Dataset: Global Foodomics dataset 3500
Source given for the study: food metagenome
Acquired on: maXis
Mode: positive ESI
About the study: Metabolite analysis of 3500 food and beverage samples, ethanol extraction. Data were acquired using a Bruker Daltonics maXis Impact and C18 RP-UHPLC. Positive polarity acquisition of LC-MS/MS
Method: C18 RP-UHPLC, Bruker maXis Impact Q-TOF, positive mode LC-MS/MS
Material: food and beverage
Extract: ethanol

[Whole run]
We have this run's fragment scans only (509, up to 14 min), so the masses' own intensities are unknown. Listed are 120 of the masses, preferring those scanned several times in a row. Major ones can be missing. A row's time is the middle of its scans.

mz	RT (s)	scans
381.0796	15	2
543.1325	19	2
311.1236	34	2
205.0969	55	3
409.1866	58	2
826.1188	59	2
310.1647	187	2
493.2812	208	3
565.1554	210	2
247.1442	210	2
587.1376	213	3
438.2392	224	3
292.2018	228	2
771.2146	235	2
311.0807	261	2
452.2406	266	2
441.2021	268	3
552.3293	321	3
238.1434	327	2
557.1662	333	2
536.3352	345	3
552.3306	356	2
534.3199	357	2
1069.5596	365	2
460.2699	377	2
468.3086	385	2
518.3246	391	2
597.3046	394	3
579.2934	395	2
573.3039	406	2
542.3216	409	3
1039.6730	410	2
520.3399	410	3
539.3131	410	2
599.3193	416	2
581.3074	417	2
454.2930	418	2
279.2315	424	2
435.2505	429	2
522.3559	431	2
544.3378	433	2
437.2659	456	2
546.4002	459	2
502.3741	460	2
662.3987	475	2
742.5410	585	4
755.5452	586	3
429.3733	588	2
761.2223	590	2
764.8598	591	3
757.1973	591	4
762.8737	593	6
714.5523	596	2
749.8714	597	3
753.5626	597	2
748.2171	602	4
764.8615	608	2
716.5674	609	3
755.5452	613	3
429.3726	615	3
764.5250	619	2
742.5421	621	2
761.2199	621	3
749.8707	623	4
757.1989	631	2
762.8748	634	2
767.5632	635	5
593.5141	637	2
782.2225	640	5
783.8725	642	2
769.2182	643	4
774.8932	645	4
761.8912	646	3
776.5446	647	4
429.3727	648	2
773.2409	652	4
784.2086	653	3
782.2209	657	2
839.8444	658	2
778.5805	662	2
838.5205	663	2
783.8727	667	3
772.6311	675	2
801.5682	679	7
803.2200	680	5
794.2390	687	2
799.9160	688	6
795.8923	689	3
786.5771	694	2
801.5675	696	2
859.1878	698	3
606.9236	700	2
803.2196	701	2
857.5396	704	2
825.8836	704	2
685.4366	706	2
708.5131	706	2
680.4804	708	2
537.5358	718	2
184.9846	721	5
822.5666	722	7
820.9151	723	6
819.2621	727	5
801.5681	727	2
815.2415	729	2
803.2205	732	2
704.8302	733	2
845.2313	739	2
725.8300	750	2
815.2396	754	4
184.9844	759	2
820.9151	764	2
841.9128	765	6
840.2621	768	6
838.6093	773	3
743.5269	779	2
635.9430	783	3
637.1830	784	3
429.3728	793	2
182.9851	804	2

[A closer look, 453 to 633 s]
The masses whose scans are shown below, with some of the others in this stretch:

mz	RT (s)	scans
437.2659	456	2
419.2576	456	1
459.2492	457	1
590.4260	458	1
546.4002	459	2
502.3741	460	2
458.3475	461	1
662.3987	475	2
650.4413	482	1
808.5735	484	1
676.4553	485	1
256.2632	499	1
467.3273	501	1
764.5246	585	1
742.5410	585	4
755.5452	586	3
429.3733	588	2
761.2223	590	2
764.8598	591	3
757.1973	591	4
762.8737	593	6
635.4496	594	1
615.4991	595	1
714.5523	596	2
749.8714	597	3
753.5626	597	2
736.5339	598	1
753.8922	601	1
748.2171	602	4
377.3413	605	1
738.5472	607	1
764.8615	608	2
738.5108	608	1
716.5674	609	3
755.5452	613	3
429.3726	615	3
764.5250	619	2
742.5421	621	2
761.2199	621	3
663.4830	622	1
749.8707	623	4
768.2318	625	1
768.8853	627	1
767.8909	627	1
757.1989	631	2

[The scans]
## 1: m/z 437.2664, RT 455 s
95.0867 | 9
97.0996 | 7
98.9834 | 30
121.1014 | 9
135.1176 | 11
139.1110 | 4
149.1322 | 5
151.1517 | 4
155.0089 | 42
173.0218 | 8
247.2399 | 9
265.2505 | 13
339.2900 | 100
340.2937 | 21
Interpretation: C21H42O7P+; most likely C21H41O7P as [M+H]+. No structure assigned. Class: Glycerophospholipids. A better scan would help confirm this.
Annotated peaks: 339.2900 = C21H39O3+ (loss of H3PO4) | 149.1322 = C11H17+ | 135.1176 = C10H15+ | 121.1014 = C9H13+ | 98.9834 = H4O4P+
Chance of each structure for C21H41O7P [M+H]+: 17% CCCCCCC=CCCCCCCCC(=O)OCC(O)COP(=O)(O)OCC (in silico) | 83% something else

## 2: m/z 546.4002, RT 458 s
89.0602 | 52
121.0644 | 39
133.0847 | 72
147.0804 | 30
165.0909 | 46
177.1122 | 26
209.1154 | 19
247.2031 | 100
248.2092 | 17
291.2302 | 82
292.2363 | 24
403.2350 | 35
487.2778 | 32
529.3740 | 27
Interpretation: Composition C29H56NO8+; not identified further. A better scan would help confirm this.

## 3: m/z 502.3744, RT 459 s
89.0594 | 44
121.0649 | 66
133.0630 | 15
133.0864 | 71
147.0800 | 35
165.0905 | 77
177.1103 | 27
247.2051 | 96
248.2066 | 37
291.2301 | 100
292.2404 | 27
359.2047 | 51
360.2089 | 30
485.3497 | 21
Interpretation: Composition C27H52NO7+; not identified further.
Annotated peaks: 359.2047 = C18H31O7+ | 292.2404 = C19H32O2+• | 247.2051 = C17H27O+ | 165.0905 = C10H13O2+ | 147.0800 = C10H11O+ | 121.0649 = C8H9O+

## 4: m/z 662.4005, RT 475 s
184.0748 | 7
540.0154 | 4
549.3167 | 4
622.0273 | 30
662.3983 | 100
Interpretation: Best ion formula, uncertain: C33H61NO10P+. A better scan would help confirm this.

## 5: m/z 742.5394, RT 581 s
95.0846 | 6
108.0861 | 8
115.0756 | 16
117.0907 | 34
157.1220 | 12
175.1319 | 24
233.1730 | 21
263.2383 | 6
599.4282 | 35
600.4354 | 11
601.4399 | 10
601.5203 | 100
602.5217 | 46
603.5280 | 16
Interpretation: [M+H]+ of PE 36:3, C41H76NO8P (rule-based lipid annotation).
Annotated peaks: 601.5203 = C39H69O4+ | 600.4354 = C33H63NO6P+ | 599.4282 = C33H62NO6P+• | 175.1319 = C9H19O3+ | 157.1220 = C9H17O2+ | 117.0907 = C6H13O2+ | 115.0756 = C6H11O2+ | 95.0846 = C7H11+

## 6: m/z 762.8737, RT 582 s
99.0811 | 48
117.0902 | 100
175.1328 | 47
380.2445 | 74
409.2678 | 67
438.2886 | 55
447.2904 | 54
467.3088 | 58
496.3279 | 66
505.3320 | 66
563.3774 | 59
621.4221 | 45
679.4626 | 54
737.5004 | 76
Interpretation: Low-mass fragments fit 99.0811 C6H11O+.

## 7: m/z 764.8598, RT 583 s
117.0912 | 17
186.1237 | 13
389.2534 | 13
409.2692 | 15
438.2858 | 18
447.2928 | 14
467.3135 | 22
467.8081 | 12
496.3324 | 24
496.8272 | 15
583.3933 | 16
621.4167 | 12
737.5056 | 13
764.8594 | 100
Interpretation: Low-mass fragments fit 117.0912 C6H13O2+.

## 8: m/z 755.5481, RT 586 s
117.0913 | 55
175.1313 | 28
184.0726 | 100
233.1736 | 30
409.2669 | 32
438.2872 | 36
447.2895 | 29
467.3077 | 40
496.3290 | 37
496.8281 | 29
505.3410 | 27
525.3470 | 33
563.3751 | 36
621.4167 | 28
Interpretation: Low-mass fragments fit 117.0913 C6H13O2+.

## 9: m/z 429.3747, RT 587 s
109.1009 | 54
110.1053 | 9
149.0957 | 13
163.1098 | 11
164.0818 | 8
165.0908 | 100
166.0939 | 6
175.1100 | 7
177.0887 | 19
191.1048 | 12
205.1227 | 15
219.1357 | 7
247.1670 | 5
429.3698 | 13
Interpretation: Composition C29H49O2+; not identified further. A better scan would help confirm this.
Annotated peaks: 429.3698 = precursor | 205.1227 = C13H17O2+ | 165.0908 = C10H13O2+ | 149.0957 = C10H13O+ | 109.1009 = C8H13+

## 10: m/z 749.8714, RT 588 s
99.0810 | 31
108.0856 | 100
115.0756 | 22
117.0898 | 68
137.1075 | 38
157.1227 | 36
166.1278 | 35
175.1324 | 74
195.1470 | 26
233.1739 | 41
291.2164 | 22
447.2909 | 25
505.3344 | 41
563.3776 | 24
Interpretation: Low-mass fragments fit 157.1227 C9H17O2+, 137.1075 C8H13N2+, 115.0756 C6H11O2+, 99.0810 C6H11O+.

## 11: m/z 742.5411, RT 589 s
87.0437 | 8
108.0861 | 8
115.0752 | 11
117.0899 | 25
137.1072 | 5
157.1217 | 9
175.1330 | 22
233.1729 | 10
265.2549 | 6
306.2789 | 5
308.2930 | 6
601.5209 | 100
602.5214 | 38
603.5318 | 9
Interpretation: PE 36:3, C41H76NO8P, [M+H]+; phosphatidylethanolamine by its class-specific fragments.
Annotated peaks: 603.5318 = C39H71O4+ | 601.5209 = C39H69O4+ | 308.2930 = C20H38NO+ | 306.2789 = C20H36NO+ | 175.1330 = C9H19O3+ | 157.1217 = C9H17O2+ | 117.0899 = C6H13O2+ | 115.0752 = C6H11O2+ | 87.0437 = C4H7O2+

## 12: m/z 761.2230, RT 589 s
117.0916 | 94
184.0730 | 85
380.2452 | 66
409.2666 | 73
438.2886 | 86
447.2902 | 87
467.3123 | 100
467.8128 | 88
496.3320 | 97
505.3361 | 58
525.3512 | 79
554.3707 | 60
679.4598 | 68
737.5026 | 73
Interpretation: Low-mass fragments fit 117.0916 C6H13O2+.

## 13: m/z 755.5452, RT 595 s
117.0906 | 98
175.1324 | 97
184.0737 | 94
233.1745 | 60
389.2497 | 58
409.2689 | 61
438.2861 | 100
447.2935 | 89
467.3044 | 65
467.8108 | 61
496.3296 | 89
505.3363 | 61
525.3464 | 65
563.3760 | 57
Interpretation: Unassigned.

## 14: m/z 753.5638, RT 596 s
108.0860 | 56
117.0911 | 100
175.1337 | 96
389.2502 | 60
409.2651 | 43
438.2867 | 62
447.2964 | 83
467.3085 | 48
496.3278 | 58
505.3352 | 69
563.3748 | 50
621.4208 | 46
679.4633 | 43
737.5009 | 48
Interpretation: Best ion formula, uncertain: C43H79NO7P+. The selected precursor is its M+1 isotope peak.

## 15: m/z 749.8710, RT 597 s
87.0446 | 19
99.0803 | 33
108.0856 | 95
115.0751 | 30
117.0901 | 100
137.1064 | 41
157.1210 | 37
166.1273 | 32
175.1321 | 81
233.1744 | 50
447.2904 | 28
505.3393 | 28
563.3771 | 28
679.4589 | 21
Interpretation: Low-mass fragments fit 137.1064 C8H13N2+, 115.0751 C6H11O2+, 99.0803 C6H11O+, 87.0446 C4H7O2+.

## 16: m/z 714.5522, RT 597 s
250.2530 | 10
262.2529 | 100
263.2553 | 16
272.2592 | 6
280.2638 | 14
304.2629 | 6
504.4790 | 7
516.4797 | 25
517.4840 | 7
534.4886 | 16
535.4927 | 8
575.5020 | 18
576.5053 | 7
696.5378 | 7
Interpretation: Tentatively the lipid HexCer 34:2;O3 (C40H75NO9, [M+H]+).
Annotated peaks: 696.5378 = C40H74NO8+ (loss of H2O) | 575.5020 = C37H67O4+ | 534.4886 = C34H64NO3+ | 504.4790 = C33H62NO2+ | 304.2629 = C20H34NO+ | 280.2638 = C18H34NO+ | 272.2592 = C16H34NO2+ | 262.2529 = C18H32N+ | 250.2530 = C17H32N+

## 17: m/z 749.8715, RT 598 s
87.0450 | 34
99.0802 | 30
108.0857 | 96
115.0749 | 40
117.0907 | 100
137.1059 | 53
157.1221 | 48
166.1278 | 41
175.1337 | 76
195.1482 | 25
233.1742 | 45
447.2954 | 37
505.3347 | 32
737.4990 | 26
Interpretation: Low-mass fragments fit 157.1221 C9H17O2+, 99.0802 C6H11O+.

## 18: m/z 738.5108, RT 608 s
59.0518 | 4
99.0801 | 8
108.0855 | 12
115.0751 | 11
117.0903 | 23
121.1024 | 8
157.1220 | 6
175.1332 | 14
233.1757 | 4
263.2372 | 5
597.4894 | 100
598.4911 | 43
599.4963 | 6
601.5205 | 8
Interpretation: Lipid: PE 36:5 (C41H72NO8P, [M+H]+).
Annotated peaks: 601.5205 = C39H69O4+ | 597.4894 = C39H65O4+ | 263.2372 = C18H31O+ | 175.1332 = C9H19O3+ | 157.1220 = C9H17O2+ | 117.0903 = C6H13O2+ | 115.0751 = C6H11O2+ | 99.0801 = C6H11O+

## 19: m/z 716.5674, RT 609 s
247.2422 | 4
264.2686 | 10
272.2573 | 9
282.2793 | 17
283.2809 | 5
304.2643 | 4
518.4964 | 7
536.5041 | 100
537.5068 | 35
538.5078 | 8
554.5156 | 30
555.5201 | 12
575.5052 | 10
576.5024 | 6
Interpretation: C40H78NO9+; most likely C40H77NO9 as [M+H]+. No structure assigned.
Annotated peaks: 575.5052 = C37H67O4+ | 554.5156 = C34H68NO4+ | 536.5041 = C34H66NO3+ | 304.2643 = C20H34NO+ | 282.2793 = C18H36NO+ | 272.2573 = C16H34NO2+ | 264.2686 = C18H34N+ | 247.2422 = C18H31+

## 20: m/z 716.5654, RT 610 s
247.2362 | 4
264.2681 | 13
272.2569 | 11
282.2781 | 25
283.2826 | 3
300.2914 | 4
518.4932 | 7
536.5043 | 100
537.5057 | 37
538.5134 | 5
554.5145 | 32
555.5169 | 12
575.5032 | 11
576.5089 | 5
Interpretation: C40H78NO9+; most likely C40H77NO9 as [M+H]+. No structure assigned.
Annotated peaks: 575.5032 = C37H67O4+ | 554.5145 = C34H68NO4+ | 536.5043 = C34H66NO3+ | 518.4932 = C34H64NO2+ | 282.2781 = C18H36NO+ | 272.2569 = C16H34NO2+ | 264.2681 = C18H34N+

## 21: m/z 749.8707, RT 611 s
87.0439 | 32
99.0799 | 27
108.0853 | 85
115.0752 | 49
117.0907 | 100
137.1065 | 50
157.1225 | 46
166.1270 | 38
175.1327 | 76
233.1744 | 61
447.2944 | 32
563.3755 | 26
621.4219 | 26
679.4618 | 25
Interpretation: Low-mass fragments fit 157.1225 C9H17O2+, 137.1065 C8H13N2+, 115.0752 C6H11O2+, 87.0439 C4H7O2+.

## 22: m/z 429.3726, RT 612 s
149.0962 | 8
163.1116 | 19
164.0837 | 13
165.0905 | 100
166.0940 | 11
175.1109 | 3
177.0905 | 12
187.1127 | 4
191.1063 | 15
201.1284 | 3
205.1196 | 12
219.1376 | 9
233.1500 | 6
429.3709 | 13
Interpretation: C29H49O2+; most likely C29H48O2 as [M+H]+. No structure assigned. Class: Prenol lipids.
Annotated peaks: 429.3709 = precursor | 219.1376 = C14H19O2+ | 191.1063 = C12H15O2+ | 177.0905 = C11H13O2+ | 165.0905 = C10H13O2+ | 164.0837 = C10H12O2+• | 163.1116 = C11H15O+ | 149.0962 = C10H13O+

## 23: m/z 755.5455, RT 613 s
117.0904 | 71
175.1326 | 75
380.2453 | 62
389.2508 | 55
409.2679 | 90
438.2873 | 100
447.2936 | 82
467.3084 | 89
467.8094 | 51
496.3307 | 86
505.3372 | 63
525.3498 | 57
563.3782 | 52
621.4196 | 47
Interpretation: Unknown.

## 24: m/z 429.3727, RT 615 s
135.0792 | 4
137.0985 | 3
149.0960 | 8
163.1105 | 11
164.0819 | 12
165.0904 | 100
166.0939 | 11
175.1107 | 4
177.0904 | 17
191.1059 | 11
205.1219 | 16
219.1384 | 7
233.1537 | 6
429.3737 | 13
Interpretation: C29H49O2+; most likely C29H48O2 as [M+H]+. No structure assigned.
Annotated peaks: 429.3737 = precursor | 233.1537 = C15H21O2+ | 219.1384 = C14H19O2+ | 205.1219 = C13H17O2+ | 191.1059 = C12H15O2+ | 177.0904 = C11H13O2+ | 175.1107 = C12H15O+ | 165.0904 = C10H13O2+ | 149.0960 = C10H13O+

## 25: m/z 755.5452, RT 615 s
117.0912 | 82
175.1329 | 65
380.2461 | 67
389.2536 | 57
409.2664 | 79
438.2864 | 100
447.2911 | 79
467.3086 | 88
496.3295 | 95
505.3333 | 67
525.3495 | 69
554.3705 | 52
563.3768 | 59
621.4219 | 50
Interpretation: Low-mass fragments fit 117.0912 C6H13O2+.

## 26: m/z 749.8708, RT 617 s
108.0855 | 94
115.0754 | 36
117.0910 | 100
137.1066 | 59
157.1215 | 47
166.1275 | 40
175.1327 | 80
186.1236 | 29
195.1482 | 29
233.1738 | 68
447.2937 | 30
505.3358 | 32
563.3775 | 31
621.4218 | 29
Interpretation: Low-mass fragments fit 137.1066 C8H13N2+, 117.0910 C6H13O2+, 115.0754 C6H11O2+.

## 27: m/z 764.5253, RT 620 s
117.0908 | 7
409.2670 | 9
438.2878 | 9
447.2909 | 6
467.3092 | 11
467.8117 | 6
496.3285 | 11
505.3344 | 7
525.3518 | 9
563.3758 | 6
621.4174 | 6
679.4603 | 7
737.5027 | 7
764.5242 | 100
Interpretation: Low-mass fragments fit 117.0908 C6H13O2+.

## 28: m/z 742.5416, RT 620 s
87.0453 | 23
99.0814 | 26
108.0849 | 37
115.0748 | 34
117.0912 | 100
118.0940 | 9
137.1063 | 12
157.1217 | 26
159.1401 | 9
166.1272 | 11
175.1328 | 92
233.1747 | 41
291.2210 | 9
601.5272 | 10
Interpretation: Best ion formula, uncertain: C41H77NO8P+. A better scan would help confirm this.
Annotated peaks: 233.1747 = C12H25O4+ | 175.1328 = C9H19O3+ | 157.1217 = C9H17O2+ | 117.0912 = C6H13O2+ | 115.0748 = C6H11O2+

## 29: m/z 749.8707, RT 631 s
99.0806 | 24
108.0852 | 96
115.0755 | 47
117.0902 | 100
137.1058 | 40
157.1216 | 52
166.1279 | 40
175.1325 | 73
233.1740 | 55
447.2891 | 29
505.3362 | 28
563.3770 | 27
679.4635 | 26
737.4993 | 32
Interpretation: Low-mass fragments fit 115.0755 C6H11O2+, 99.0806 C6H11O+.

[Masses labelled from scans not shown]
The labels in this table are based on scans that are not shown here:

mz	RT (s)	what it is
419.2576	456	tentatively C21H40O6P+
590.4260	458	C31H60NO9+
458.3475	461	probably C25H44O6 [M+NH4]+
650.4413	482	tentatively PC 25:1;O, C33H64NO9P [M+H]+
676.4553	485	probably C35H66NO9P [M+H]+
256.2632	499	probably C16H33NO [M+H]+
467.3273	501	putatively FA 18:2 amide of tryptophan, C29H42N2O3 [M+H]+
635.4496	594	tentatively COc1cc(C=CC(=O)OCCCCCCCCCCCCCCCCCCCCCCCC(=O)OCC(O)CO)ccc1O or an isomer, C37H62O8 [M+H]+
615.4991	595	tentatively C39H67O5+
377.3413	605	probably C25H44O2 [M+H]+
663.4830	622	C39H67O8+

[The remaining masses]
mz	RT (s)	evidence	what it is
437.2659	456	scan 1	probably C21H41O7P [M+H]+
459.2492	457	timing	probably [M+Na]+ of the molecule that gives 437.2659 (C21H41O7P)
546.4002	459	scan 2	probably C29H56NO8+
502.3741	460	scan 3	C27H52NO7+
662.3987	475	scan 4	tentatively C33H61NO10P+
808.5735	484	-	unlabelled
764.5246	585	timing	probably [M+Na]+ of the molecule that gives 742.5410 (PE 36:3)
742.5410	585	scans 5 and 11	PE 36:3, C41H76NO8P [M+H]+
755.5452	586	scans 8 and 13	unlabelled
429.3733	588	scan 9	probably C29H49O2+
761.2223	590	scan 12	unlabelled
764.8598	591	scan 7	unlabelled
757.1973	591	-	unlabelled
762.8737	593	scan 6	unlabelled
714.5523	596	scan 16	tentatively HexCer 34:2;O3, C40H75NO9 [M+H]+
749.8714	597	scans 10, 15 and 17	unlabelled
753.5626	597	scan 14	perhaps an isotope peak of C43H79NO7P+
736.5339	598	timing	probably [M+Na]+ of the molecule that gives 714.5523 (tentatively HexCer 34:2;O3)
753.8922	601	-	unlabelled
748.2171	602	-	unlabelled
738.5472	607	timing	probably [M+Na]+ of the molecule that gives 716.5674 (C40H77NO9)
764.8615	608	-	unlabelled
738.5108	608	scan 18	PE 36:5, C41H72NO8P [M+H]+
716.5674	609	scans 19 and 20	probably C40H77NO9 [M+H]+
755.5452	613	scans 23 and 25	unlabelled
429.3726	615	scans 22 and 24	probably C29H48O2 [M+H]+
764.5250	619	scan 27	unlabelled
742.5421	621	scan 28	tentatively C41H77NO8P+
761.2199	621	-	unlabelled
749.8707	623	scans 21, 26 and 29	unlabelled
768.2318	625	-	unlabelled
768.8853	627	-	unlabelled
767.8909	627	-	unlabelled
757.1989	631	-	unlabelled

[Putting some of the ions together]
- At 456 s, 2 masses probably come from one molecule, C21H41O7P: 437.2659 [M+H]+ and 459.2492 [M+Na]+.
- At 585 s, 2 masses probably come from one molecule, PE 36:3 (C41H76NO8P): 742.5410 [M+H]+ and 764.5246 [M+Na]+.
- At 596 s, 2 masses probably come from one molecule, tentatively HexCer 34:2;O3 (C40H75NO9): 714.5523 [M+H]+ and 736.5339 [M+Na]+.
- At 609 s, 2 masses probably come from one molecule, C40H77NO9: 716.5674 [M+H]+ and 738.5472 [M+Na]+.